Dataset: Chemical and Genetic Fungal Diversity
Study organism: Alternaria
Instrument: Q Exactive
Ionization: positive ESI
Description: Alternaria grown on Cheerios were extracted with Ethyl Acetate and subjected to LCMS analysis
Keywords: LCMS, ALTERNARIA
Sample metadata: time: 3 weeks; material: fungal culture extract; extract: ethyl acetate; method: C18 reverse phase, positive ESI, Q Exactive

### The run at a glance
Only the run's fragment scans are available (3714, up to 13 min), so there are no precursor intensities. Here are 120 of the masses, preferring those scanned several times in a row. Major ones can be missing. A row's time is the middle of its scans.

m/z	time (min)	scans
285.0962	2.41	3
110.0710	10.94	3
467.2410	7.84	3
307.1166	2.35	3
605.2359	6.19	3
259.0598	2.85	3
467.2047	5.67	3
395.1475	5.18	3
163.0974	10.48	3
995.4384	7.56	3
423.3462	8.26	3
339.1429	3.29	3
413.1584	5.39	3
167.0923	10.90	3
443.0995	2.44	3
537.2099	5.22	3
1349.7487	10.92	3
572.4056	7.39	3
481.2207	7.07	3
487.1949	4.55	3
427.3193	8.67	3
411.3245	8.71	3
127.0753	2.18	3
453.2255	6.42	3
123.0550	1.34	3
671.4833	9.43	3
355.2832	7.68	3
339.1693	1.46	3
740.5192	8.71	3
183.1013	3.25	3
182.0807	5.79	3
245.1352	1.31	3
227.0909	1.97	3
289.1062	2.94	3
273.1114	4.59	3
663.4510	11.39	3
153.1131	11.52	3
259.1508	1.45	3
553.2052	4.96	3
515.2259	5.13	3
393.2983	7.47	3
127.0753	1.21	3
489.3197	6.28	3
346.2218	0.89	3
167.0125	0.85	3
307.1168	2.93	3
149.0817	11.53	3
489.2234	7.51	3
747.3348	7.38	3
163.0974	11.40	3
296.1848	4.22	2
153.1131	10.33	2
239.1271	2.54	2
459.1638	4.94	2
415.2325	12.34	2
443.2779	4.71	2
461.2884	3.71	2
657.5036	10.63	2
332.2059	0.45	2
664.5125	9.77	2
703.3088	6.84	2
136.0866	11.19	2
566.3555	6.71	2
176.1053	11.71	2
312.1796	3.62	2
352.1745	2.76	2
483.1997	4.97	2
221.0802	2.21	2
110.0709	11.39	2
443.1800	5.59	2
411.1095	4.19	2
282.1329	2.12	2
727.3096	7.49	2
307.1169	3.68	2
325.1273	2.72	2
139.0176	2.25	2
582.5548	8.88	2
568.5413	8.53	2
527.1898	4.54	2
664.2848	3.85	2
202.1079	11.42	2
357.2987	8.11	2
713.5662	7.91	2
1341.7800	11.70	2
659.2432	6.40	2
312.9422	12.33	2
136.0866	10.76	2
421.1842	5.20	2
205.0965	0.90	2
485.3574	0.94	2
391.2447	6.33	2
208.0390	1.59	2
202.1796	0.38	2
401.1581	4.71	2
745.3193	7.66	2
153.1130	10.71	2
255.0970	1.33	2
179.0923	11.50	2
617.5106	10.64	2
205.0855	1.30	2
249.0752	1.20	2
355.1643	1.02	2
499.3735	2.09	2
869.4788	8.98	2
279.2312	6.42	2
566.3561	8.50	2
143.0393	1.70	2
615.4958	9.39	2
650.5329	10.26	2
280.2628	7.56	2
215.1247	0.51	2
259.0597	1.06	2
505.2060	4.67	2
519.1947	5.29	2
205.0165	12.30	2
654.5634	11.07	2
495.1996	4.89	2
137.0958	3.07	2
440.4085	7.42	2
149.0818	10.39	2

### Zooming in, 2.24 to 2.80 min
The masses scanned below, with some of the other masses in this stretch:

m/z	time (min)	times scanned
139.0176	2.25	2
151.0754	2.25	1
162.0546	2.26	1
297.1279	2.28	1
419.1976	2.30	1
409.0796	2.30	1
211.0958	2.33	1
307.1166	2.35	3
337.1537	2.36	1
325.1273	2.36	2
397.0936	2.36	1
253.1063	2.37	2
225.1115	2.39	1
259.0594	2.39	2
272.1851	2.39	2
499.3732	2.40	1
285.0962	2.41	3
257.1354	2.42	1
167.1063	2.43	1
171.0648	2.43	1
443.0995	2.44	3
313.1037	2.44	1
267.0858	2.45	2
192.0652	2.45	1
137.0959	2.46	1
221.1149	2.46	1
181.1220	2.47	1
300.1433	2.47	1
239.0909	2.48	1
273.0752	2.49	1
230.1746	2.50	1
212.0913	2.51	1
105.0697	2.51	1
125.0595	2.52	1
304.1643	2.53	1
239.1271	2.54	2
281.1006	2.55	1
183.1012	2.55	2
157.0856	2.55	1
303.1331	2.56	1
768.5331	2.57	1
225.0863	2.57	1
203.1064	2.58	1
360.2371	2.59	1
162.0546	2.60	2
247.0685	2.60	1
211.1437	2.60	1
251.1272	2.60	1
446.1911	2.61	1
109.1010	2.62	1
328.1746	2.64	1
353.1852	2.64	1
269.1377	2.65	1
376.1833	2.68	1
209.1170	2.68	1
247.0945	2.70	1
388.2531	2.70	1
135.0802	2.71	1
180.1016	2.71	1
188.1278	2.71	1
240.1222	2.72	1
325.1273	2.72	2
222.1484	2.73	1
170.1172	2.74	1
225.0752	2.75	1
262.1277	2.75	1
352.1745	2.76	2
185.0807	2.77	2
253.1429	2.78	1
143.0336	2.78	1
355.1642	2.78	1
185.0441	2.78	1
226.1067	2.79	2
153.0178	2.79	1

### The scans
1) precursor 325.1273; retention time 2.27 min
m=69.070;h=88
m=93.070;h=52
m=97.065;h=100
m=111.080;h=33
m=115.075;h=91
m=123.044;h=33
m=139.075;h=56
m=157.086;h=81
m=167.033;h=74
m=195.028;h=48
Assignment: C16H21O7+; most likely C16H20O7 as [M+H]+. No structure assigned. Estimated probability 0.99.
Chance of each structure for C16H20O7 [M+H]+: CC1CCC(O)C(O)CC(=O)c2c(O)cc(O)cc2CC(=O)O1, p=13%; CC(O)CC1CC(O)CC(=O)c2c(O)cc(O)cc2CC(=O)O1 (in silico), p=4%; not listed, p=83%
Fragment ions: 69.070 C5H9+; 93.070 C7H9+; 97.065 C6H9O+; 111.080 C7H11O+; 115.075 C6H11O2+; 123.044 C7H7O2+; 139.075 C8H11O2+; 157.086 C8H13O3+; 167.033 C8H7O4+; 195.028 C9H7O5+

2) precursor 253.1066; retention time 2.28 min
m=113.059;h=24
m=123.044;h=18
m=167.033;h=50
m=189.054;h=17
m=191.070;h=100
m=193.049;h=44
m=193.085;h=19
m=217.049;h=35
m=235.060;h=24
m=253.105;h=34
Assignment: C13H17O5+; most likely C13H16O5 as [M+H]+. No structure assigned. Estimated probability 0.85.
Fragment ions: 113.059 C6H9O2+; 123.044 C7H7O2+; 167.033 C8H7O4+ (C5H10O lost); 189.054 C11H9O3+; 191.070 C11H11O3+ (C2H6O2 lost); 193.049 C10H9O4+ (C3H8O lost); 193.085 C11H13O3+ (C2H4O2 lost); 253.105 C13H17O5+ precursor

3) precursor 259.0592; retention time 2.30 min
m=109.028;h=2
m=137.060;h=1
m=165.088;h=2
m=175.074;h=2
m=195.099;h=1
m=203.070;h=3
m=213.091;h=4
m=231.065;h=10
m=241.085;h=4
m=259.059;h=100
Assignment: The ion is C14H11O5+. Estimated probability 1.00.
Fragment ions: 109.028 C6H5O2+; 175.074 C11H11O2+ (C3O3 lost); 203.070 C12H11O3+ (C2O2 lost); 231.065 C13H11O4+ (CO lost); 259.059 C14H11O5+ precursor

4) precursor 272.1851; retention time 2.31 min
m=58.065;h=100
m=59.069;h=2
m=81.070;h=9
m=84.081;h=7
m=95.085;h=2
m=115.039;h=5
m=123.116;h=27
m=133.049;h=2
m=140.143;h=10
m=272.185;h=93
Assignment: C14H26NO4+; most likely C14H25NO4 as [M+H]+. No structure assigned. Estimated probability 0.98. Likely class: Fatty Acyls.
Chance of each structure for C14H25NO4 [M+H]+: COC(=O)CCC(=O)OC1CC(C)(C)NC(C)(C)C1, p=25%; CC1(C)CC(OC(=O)CCCC(=O)O)CC(C)(C)N1, p=23%; CC(CC(=O)OC1CC(C)(C)NC(C)(C)C1)C(=O)O, p=4%; not listed, p=48%
Fragment ions: 58.065 C3H8N+; 81.070 C6H9+; 84.081 C5H10N+; 115.039 C5H7O3+; 123.116 C9H15+; 140.143 C9H18N+; 272.185 C14H26NO4+ precursor

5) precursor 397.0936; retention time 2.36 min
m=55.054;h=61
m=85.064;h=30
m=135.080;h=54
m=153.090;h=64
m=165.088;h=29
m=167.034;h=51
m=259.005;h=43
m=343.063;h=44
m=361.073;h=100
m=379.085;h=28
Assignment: C18H21O8S+; most likely C18H20O8S as [M+H]+. No structure assigned. Estimated probability 0.97.
Fragment ions: 55.054 C4H7+; 85.064 C5H9O+; 135.080 C9H11O+; 153.090 C9H13O2+; 167.034 C8H7O4+; 343.063 C18H15O5S+ (3 H2O lost); 361.073 C18H17O6S+ (2 H2O lost); 379.085 C18H19O7S+ (H2O lost)

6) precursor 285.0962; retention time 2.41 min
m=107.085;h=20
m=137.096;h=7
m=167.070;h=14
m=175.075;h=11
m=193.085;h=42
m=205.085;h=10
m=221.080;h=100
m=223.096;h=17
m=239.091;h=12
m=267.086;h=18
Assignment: C13H17O7+; most likely C13H16O7 as [M+H]+. No structure assigned. Estimated probability 0.96.
Fragment ions: 107.085 C8H11+; 137.096 C9H13O+; 167.070 C9H11O3+; 175.075 C11H11O2+; 193.085 C11H13O3+ (C2H4O4 lost); 205.085 C12H13O3+ (CH4O4 lost); 221.080 C12H13O4+ (CH2O2 + H2O lost); 223.096 C12H15O4+ (CH2O3 lost); 239.091 C12H15O5+ (CH2O2 lost); 267.086 C13H15O6+ (H2O lost)

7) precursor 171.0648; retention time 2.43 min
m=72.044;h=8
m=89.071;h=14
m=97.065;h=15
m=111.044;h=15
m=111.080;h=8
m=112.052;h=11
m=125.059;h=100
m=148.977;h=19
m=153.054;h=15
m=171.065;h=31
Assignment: C8H11O4+; most likely C8H10O4 as [M+H]+. No structure assigned. Estimated probability 0.99.
Chance of each structure for C8H10O4 [M+H]+: Penicillic acid, C=C(C)C(=O)C(=CC(=O)O)OC, p=15%; 5-hydroxy-4-methoxy-5-prop-1-en-2-ylfuran-2-one, C=C(C)C1(O)OC(=O)C=C1OC, p=6%; not listed, p=79%
Fragment ions: 97.065 C6H9O+ (C2H2O3 lost); 111.044 C6H7O2+ (C2H4O2 lost); 125.059 C7H9O2+ (CH2O2 lost); 153.054 C8H9O3+ (H2O lost); 171.065 C8H11O4+ precursor

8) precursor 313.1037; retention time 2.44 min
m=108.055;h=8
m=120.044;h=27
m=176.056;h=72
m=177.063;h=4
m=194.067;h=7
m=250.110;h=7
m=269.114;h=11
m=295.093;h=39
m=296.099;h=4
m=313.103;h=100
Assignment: Putatively Pteroic acid (C14H12N6O3, [M+H]+): Nc1nc(=O)c2nc(CNc3ccc(C(=O)O)cc3)cnc2[nH]1.
Fragment ions: 108.055 C5H6N3+; 120.044 C7H6NO+; 176.056 C7H6N5O+; 194.067 C7H8N5O2+; 269.114 C13H13N6O+ (CO2 lost); 295.093 C14H11N6O2+ (H2O lost); 313.103 C14H13N6O3+ precursor

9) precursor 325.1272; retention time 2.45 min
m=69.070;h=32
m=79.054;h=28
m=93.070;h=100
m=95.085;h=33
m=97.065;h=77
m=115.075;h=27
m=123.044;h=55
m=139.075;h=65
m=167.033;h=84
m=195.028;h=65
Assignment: C16H21O7+; most likely C16H20O7 as [M+H]+. No structure assigned. Estimated probability 0.98.
Chance of each structure for C16H20O7 [M+H]+: CC1CCC(O)C(O)CC(=O)c2c(O)cc(O)cc2CC(=O)O1, p=13%; CC(O)CC1CC(O)CC(=O)c2c(O)cc(O)cc2CC(=O)O1 (in silico), p=4%; not listed, p=83%
Fragment ions: 69.070 C5H9+; 79.054 C6H7+; 93.070 C7H9+; 95.085 C7H11+; 97.065 C6H9O+; 115.075 C6H11O2+; 123.044 C7H7O2+; 139.075 C8H11O2+; 167.033 C8H7O4+; 195.028 C9H7O5+

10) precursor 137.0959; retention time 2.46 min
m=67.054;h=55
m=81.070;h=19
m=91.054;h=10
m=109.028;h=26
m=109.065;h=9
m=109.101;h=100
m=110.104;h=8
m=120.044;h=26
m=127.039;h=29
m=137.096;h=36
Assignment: The ion is C9H13O+. Estimated probability 1.00.
Fragment ions: 67.054 C5H7+ (C4H6O lost); 81.070 C6H9+ (C3H4O lost); 91.054 C7H7+ (C2H6O lost); 109.065 C7H9O+ (C2H4 lost); 109.101 C8H13+ (CO lost); 137.096 C9H13O+ precursor

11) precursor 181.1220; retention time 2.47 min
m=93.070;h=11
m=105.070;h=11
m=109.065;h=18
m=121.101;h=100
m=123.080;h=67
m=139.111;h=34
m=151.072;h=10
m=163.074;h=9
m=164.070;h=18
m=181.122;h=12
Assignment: The ion is C11H17O2+. Estimated probability 1.00.
Fragment ions: 93.070 C7H9+ (C4H8O2 lost); 105.070 C8H9+ (C3H8O2 lost); 109.065 C7H9O+ (C4H8O lost); 121.101 C9H13+ (C2H4O2 lost); 123.080 C8H11O+ (C3H6O lost); 139.111 C9H15O+ (C2H2O lost); 181.122 C11H17O2+ precursor

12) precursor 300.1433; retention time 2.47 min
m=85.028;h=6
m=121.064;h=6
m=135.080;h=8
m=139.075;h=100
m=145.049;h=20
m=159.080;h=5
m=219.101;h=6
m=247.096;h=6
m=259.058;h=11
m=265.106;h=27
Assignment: C14H22NO6+; most likely C14H18O6 as [M+NH4]+. No structure assigned. Estimated probability 0.99.
Fragment ions: 85.028 C4H5O2+; 121.064 C8H9O+; 135.080 C9H11O+; 139.075 C8H11O2+; 145.049 C6H9O4+; 159.080 C11H11O+; 219.101 C13H15O3+; 247.096 C14H15O4+ (2 H2O + NH3 lost); 265.106 C14H17O5+ (H2O + NH3 lost)

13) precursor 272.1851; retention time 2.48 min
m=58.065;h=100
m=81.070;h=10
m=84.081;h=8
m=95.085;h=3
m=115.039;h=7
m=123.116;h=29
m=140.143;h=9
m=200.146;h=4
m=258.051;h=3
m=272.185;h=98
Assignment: C14H26NO4+; most likely C14H25NO4 as [M+H]+. No structure assigned. Estimated probability 0.95. Likely class: Fatty Acyls.
Chance of each structure for C14H25NO4 [M+H]+: COC(=O)CCC(=O)OC1CC(C)(C)NC(C)(C)C1, p=25%; CC1(C)CC(OC(=O)CCCC(=O)O)CC(C)(C)N1, p=23%; CC(CC(=O)OC1CC(C)(C)NC(C)(C)C1)C(=O)O, p=4%; not listed, p=48%
Fragment ions: 58.065 C3H8N+; 81.070 C6H9+; 84.081 C5H10N+; 115.039 C5H7O3+; 123.116 C9H15+; 140.143 C9H18N+; 272.185 C14H26NO4+ precursor

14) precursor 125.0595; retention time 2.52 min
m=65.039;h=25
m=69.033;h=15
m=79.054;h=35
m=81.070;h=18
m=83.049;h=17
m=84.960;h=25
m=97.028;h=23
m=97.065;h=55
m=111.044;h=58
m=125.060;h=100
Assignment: The ion is C7H9O2+. Estimated probability 1.00.
Fragment ions: 65.039 C5H5+ (C2H4O2 lost); 69.033 C4H5O+ (C3H4O lost); 79.054 C6H7+ (CH2O2 lost); 81.070 C6H9+ (CO2 lost); 83.049 C5H7O+ (C2H2O lost); 97.028 C5H5O2+ (C2H4 lost); 97.065 C6H9O+ (CO lost); 111.044 C6H7O2+ (CH2 lost); 125.060 C7H9O2+ precursor

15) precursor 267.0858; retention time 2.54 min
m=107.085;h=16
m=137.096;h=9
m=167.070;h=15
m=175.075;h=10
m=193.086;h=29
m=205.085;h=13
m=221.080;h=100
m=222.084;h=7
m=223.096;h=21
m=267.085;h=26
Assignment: Appears at about the same time as scan 6, and together they fit one molecule, C13H16O7, as [M+H]+ there and [M+H-H2O]+ here. The ion is then C13H15O6+.
Fragment ions: 107.085 C8H11+; 137.096 C9H13O+; 167.070 C9H11O3+; 175.075 C11H11O2+ (C2H4O4 lost); 193.086 C11H13O3+ (C2H2O3 lost); 205.085 C12H13O3+ (CH2O3 lost); 221.080 C12H13O4+ (CH2O2 lost); 223.096 C12H15O4+ (CO2 lost); 267.085 C13H15O6+ precursor

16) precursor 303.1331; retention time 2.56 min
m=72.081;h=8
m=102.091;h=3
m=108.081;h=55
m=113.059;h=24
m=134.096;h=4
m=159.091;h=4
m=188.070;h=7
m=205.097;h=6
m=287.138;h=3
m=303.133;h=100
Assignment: Best ion formula, uncertain: C16H19N2O4+. Estimated probability 0.82.
Fragment ions: 72.081 C4H10N+; 102.091 C5H12NO+; 108.081 C7H10N+; 113.059 C6H9O2+; 134.096 C9H12N+; 159.091 C10H11N2+; 188.070 C11H10NO2+; 205.097 C11H13N2O2+ (C5H6O2 lost); 303.133 C16H19N2O4+ precursor

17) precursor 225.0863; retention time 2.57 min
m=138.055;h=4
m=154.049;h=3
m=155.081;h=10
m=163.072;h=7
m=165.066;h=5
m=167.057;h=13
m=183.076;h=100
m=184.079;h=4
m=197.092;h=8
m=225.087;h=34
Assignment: C10H13N2O4+; most likely C10H12N2O4 as [M+H]+. No structure assigned. Estimated probability 0.85.
Fragment ions: 155.081 C7H11N2O2+ (C3H2O2 lost); 165.066 C8H9N2O2+ (C2H4O2 lost); 167.057 C8H9NO3+•; 183.076 C8H11N2O3+ (C2H2O lost); 197.092 C9H13N2O3+ (CO lost); 225.087 C10H13N2O4+ precursor

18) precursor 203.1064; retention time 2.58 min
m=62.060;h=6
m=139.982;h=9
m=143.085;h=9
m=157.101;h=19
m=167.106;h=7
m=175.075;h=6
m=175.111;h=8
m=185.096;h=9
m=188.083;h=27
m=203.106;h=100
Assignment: The ion is C13H15O2+. Estimated probability 0.99.
Fragment ions: 143.085 C11H11+ (C2H4O2 lost); 157.101 C12H13+ (CH2O2 lost); 175.075 C11H11O2+ (C2H4 lost); 175.111 C12H15O+ (CO lost); 185.096 C13H13O+ (H2O lost); 188.083 C12H12O2+•; 203.106 C13H15O2+ precursor

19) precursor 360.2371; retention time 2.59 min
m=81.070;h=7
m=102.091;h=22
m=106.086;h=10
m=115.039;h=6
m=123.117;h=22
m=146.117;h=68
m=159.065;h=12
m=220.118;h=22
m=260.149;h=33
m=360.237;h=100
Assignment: C18H34NO6+; most likely C18H33NO6 as [M+H]+. No structure assigned. Estimated probability 0.98.
Chance of each structure for C18H33NO6 [M+H]+: COC(=O)CCC(=O)OCCOCCN1C(C)(C)CC(O)CC1(C)C (in silico), p=13%; COC(=O)CCC(=O)OC1CC(C)(C)N(OCC(C)(C)O)C(C)(C)C1, p=7%; not listed, p=80%
Fragment ions: 81.070 C6H9+; 102.091 C5H12NO+; 106.086 C4H12NO2+; 115.039 C5H7O3+; 123.117 C9H15+; 146.117 C7H16NO2+; 159.065 C7H11O4+; 220.118 C9H18NO5+; 260.149 C12H22NO5+; 360.237 C18H34NO6+ precursor

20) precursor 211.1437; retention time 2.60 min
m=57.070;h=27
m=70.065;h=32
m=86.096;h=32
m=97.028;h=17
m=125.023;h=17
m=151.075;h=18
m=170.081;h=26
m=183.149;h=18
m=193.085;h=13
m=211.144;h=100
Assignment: C11H19N2O2+; most likely C11H18N2O2 as [M+H]+. No structure assigned. Estimated probability 0.92.
Chance of each structure for C11H18N2O2 [M+H]+: Cyclo(proline-leucine), CC(C)CC1NC(=O)C2CCCN2C1=O, p=28%; CC(C)CC1C(=O)NC2CCCN2C1=O, p=4%; not listed, p=68%
Fragment ions: 57.070 C4H9+; 70.065 C4H8N+; 86.096 C5H12N+; 97.028 C5H5O2+; 151.075 C9H11O2+ (C2H8N2 lost); 183.149 C10H19N2O+ (CO lost); 211.144 C11H19N2O2+ precursor

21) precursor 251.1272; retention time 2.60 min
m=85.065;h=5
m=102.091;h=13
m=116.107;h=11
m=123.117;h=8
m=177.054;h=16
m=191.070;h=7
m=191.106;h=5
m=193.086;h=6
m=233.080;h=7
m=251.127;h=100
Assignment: C14H19O4+; most likely C14H18O4 as [M+H]+. No structure assigned. Estimated probability 0.94.
Fragment ions: 85.065 C5H9O+; 123.117 C9H15+; 177.054 C10H9O3+ (C4H10O lost); 191.070 C11H11O3+ (C3H8O lost); 191.106 C12H15O2+ (C2H4O2 lost); 193.086 C11H13O3+ (C3H6O lost); 251.127 C14H19O4+ precursor

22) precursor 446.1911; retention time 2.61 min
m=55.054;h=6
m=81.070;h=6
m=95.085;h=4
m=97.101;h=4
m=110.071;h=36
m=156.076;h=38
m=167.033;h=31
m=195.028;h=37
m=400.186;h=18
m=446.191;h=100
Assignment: C22H28N3O7+; most likely C22H27N3O7 as [M+H]+. No structure assigned. Estimated probability 0.96.
Fragment ions: 55.054 C4H7+; 81.070 C6H9+; 95.085 C7H11+; 97.101 C7H13+; 110.071 C5H8N3+; 156.076 C6H10N3O2+; 167.033 C8H7O4+; 195.028 C9H7O5+; 400.186 C21H26N3O5+ (CH2O2 lost); 446.191 C22H28N3O7+ precursor

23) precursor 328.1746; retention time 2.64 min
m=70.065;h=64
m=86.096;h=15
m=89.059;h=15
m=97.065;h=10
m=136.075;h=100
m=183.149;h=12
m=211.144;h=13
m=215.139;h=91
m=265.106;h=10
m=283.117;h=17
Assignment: Best ion formula, uncertain: C16H26NO6+. Another ion of the same compound would help confirm this. Estimated probability 0.72.
Fragment ions: 89.059 C4H9O2+; 97.065 C6H9O+; 265.106 C14H17O5+; 283.117 C14H19O6+ (C2H7N lost)

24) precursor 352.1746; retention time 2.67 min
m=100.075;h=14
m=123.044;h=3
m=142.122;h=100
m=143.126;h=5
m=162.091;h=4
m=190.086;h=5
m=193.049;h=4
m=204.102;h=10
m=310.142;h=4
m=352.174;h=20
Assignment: Best ion formula, uncertain: C18H26NO6+. Estimated probability 0.84.
Fragment ions: 100.075 C5H10NO+; 142.122 C8H16NO+; 162.091 C10H12NO+; 190.086 C11H12NO2+; 204.102 C12H14NO2+; 352.174 C18H26NO6+ precursor

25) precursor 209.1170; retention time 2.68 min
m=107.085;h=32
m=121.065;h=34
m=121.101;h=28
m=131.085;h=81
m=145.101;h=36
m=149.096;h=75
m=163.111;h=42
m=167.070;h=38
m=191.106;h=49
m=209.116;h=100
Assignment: Level 4: C12H17O3+.
Fragment ions: 107.085 C8H11+; 121.065 C8H9O+ (C4H8O2 lost); 121.101 C9H13+ (C3H4O3 lost); 131.085 C10H11+ (C2H6O3 lost); 145.101 C11H13+ (CH2O2 + H2O lost); 149.096 C10H13O+ (C2H4O2 lost); 163.111 C11H15O+ (CH2O2 lost); 167.070 C9H11O3+ (C3H6 lost); 191.106 C12H15O2+ (H2O lost); 209.116 C12H17O3+ precursor

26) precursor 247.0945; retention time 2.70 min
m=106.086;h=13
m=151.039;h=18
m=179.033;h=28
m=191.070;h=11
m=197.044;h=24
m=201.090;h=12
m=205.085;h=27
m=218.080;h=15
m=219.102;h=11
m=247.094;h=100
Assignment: Precursor loses C2H2O to 205.085, CH2O2 to 201.090. By mass alone: 106.086 C4H12NO2+. Formula: undetermined. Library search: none.

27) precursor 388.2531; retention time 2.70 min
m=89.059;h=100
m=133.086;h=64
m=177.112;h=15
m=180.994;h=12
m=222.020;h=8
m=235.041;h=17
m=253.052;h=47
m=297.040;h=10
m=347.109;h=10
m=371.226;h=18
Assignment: Likely Octaethylene glycol, OCCOCCOCCOCCOCCOCCOCCOCCO (C16H34O9, [M+NH4]+). Estimated probability 0.83.
Chance of each structure for C16H34O9 [M+NH4]+: Octaethylene glycol, OCCOCCOCCOCCOCCOCCOCCOCCO, p=83%; not listed, p=17%
Fragment ions: 89.059 C4H9O2+; 133.086 C6H13O3+; 177.112 C8H17O4+; 371.226 C16H35O9+ (NH3 lost)

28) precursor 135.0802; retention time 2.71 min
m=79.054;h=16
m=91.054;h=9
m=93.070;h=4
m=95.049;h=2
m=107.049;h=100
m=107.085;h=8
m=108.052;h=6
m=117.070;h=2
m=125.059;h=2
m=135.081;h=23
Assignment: The ion is C9H11O+. Estimated probability 1.00.
Fragment ions: 79.054 C6H7+ (C3H4O lost); 91.054 C7H7+ (C2H4O lost); 93.070 C7H9+ (C2H2O lost); 107.049 C7H7O+ (C2H4 lost); 107.085 C8H11+ (CO lost); 135.081 C9H11O+ precursor

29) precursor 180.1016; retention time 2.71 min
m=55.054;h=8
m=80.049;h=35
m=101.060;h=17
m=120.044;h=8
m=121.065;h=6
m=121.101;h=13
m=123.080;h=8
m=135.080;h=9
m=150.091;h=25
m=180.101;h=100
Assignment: The ion is C10H14NO2+. Estimated probability 0.99.
Fragment ions: 55.054 C4H7+; 80.049 C5H6N+; 101.060 C5H9O2+ (C5H5N lost); 120.044 C7H6NO+ (C3H8O lost); 121.065 C8H9O+ (C2H5NO lost); 121.101 C9H13+ (CHNO2 lost); 123.080 C8H11O+ (C2H3NO lost); 135.080 C9H11O+ (CH3NO lost); 150.091 C9H12NO+ (CH2O lost); 180.101 C10H14NO2+ precursor

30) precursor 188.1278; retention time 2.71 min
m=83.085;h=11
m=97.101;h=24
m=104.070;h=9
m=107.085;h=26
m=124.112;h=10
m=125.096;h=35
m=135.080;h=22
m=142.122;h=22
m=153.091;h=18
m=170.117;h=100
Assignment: Tentatively 9-amino-9-oxononanoic acid, NC(=O)CCCCCCCC(=O)O (C9H17NO3, [M+H]+). Estimated probability 0.51. Likely class: Fatty Acyls.
Chance of each structure for C9H17NO3 [M+H]+: 9-amino-9-oxononanoic acid, NC(=O)CCCCCCCC(=O)O, p=51%; 8-amino-7-oxononanoic acid, CC(N)C(=O)CCCCCC(=O)O, p=7%; 8-amino-2-methyl-8-oxooctanoic acid, CC(CCCCCC(N)=O)C(=O)O, p=5%; not listed, p=37%
Fragment ions: 83.085 C6H11+; 97.101 C7H13+ (C2H5NO3 lost); 104.070 C4H10NO2+ (C5H8O lost); 107.085 C8H11+; 124.112 C8H14N+ (CH2O2 + H2O lost); 125.096 C8H13O+ (CH5NO2 lost); 135.080 C9H11O+ (2 H2O + NH3 lost); 142.122 C8H16NO+ (CH2O2 lost); 153.091 C9H13O2+ (H2O + NH3 lost); 170.117 C9H16NO2+ (H2O lost)

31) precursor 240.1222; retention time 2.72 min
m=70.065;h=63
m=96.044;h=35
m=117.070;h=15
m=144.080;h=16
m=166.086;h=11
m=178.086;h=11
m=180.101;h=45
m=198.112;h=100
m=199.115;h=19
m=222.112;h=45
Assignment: The ion is C12H18NO4+. Estimated probability 0.99.
Fragment ions: 70.065 C4H8N+; 96.044 C5H6NO+; 117.070 C9H9+; 144.080 C10H10N+; 166.086 C9H12NO2+ (C3H6O2 lost); 178.086 C10H12NO2+ (C2H6O2 lost); 180.101 C10H14NO2+ (C2H4O2 lost); 198.112 C10H16NO3+ (C2H2O lost); 222.112 C12H16NO3+ (H2O lost)

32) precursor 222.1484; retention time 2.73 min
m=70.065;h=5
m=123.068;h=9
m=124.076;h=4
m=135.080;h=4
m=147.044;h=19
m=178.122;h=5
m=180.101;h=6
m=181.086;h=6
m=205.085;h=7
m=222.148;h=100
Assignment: The ion is C13H20NO2+. This scan alone may not settle the call. Estimated probability 0.93.
Fragment ions: 70.065 C4H8N+; 123.068 C7H9NO+•; 124.076 C7H10NO+ (C6H10O lost); 135.080 C9H11O+ (C4H9NO lost); 178.122 C11H16NO+ (C2H4O lost); 180.101 C10H14NO2+ (C3H6 lost); 222.148 C13H20NO2+ precursor

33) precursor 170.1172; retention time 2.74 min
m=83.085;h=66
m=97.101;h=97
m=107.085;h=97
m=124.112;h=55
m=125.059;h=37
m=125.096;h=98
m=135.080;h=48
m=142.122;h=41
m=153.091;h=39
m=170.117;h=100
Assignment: Appears at about the same time as scan 30, and together they fit one molecule, C9H17NO3, as [M+H]+ there and [M+H-H2O]+ here. So this ion is probably C9H16NO2+.
Fragment ions: 83.085 C6H11+ (C3H5NO2 lost); 97.101 C7H13+ (C2H3NO2 lost); 107.085 C8H11+ (CH5NO2 lost); 124.112 C8H14N+ (CH2O2 lost); 125.059 C7H9O2+ (C2H7N lost); 125.096 C8H13O+ (CH3NO lost); 135.080 C9H11O+ (H2O + NH3 lost); 142.122 C8H16NO+ (CO lost); 153.091 C9H13O2+ (NH3 lost); 170.117 C9H16NO2+ precursor

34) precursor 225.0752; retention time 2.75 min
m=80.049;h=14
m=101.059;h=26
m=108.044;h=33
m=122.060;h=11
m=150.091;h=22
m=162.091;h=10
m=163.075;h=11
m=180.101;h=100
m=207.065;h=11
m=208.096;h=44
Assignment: The ion is C11H13O5+. This scan alone may not settle the call. Much of the strong signal is not assigned to this ion.

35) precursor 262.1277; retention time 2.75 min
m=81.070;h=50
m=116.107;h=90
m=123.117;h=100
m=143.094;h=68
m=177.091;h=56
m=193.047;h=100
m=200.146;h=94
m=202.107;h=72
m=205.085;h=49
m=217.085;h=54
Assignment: Best ion formula, uncertain: C11H20NO6+. The call may need more than this one scan.

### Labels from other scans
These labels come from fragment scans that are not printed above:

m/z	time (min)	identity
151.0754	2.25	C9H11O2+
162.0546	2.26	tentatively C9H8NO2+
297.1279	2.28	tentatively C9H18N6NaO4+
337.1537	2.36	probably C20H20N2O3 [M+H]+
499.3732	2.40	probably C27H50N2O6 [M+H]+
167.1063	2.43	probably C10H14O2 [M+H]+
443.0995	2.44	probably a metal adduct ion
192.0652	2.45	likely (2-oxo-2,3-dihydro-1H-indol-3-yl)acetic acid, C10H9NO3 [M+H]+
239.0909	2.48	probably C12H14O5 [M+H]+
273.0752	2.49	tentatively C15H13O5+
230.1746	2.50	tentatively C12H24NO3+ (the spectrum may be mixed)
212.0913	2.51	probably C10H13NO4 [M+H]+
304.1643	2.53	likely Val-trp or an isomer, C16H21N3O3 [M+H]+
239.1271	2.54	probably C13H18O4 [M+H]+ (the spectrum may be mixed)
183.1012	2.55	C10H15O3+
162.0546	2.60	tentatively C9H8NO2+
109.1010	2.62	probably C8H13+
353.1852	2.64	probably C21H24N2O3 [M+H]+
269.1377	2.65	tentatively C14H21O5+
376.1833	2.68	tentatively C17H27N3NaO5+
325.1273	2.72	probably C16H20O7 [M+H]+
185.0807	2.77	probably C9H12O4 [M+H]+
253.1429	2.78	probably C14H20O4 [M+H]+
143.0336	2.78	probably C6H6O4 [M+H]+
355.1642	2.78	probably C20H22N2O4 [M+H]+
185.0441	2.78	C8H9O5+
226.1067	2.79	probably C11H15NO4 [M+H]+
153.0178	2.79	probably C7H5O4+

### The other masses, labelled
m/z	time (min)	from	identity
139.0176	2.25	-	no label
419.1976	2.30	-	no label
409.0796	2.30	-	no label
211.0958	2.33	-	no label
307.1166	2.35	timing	probably [M+H-H2O]+ of the molecule that gives 325.1273 (C16H20O7)
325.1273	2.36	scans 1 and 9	probably C16H20O7 [M+H]+
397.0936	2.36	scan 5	probably C18H20O8S [M+H]+
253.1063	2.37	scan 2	probably C13H16O5 [M+H]+
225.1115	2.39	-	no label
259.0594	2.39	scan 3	C14H11O5+
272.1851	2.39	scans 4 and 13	probably C14H25NO4 [M+H]+
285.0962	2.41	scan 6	probably C13H16O7 [M+H]+
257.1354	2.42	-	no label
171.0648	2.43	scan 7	probably C8H10O4 [M+H]+
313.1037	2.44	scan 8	putatively Pteroic acid, C14H12N6O3 [M+H]+
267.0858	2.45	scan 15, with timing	probably [M+H-H2O]+ of the molecule that gives 285.0962 (C13H16O7)
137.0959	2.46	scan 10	C9H13O+
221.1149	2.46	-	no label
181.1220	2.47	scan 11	C11H17O2+
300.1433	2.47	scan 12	probably C14H18O6 [M+NH4]+
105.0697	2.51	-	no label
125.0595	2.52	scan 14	C7H9O2+
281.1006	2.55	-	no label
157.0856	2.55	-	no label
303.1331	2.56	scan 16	tentatively C16H19N2O4+
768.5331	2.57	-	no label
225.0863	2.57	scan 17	probably C10H12N2O4 [M+H]+
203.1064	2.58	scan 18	C13H15O2+
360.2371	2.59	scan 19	probably C18H33NO6 [M+H]+
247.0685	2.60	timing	probably [M+Na]+ of the molecule that gives 225.0863 (C10H12N2O4)
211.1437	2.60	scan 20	probably C11H18N2O2 [M+H]+
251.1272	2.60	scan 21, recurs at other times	probably C14H18O4 [M+H]+ (perhaps background, or a peak's tail)
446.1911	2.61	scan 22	probably C22H27N3O7 [M+H]+
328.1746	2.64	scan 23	tentatively C16H26NO6+
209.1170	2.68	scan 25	C12H17O3+
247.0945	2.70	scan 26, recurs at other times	no label (perhaps background, or a peak's tail)
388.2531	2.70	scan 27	likely Octaethylene glycol, C16H34O9 [M+NH4]+, usually a lab contaminant
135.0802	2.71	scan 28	C9H11O+
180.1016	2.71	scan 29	C10H14NO2+
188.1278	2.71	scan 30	tentatively 9-amino-9-oxononanoic acid, C9H17NO3 [M+H]+
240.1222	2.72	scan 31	C12H18NO4+
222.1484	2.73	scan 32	probably C13H20NO2+
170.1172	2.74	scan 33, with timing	probably [M+H-H2O]+ of the molecule that gives 188.1278 (tentatively 9-amino-9-oxononanoic acid)
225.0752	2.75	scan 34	probably C11H13O5+ (the spectrum may be mixed)
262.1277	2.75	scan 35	tentatively C11H20NO6+
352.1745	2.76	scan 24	tentatively C18H26NO6+

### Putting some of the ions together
- At 2.36 min, 2 masses probably come from one molecule, C16H20O7: 325.1273 [M+H]+ and 307.1166 [M+H-H2O]+.
- At 2.41 min, 2 masses probably come from one molecule, C13H16O7: 285.0962 [M+H]+ and 267.0858 [M+H-H2O]+.
- At 2.57 min, 2 masses probably come from one molecule, C10H12N2O4: 225.0863 [M+H]+ and 247.0685 [M+Na]+.
- At 2.71 min, 2 masses probably come from one molecule, tentatively 9-amino-9-oxononanoic acid (C9H17NO3): 188.1278 [M+H]+ and 170.1172 [M+H-H2O]+.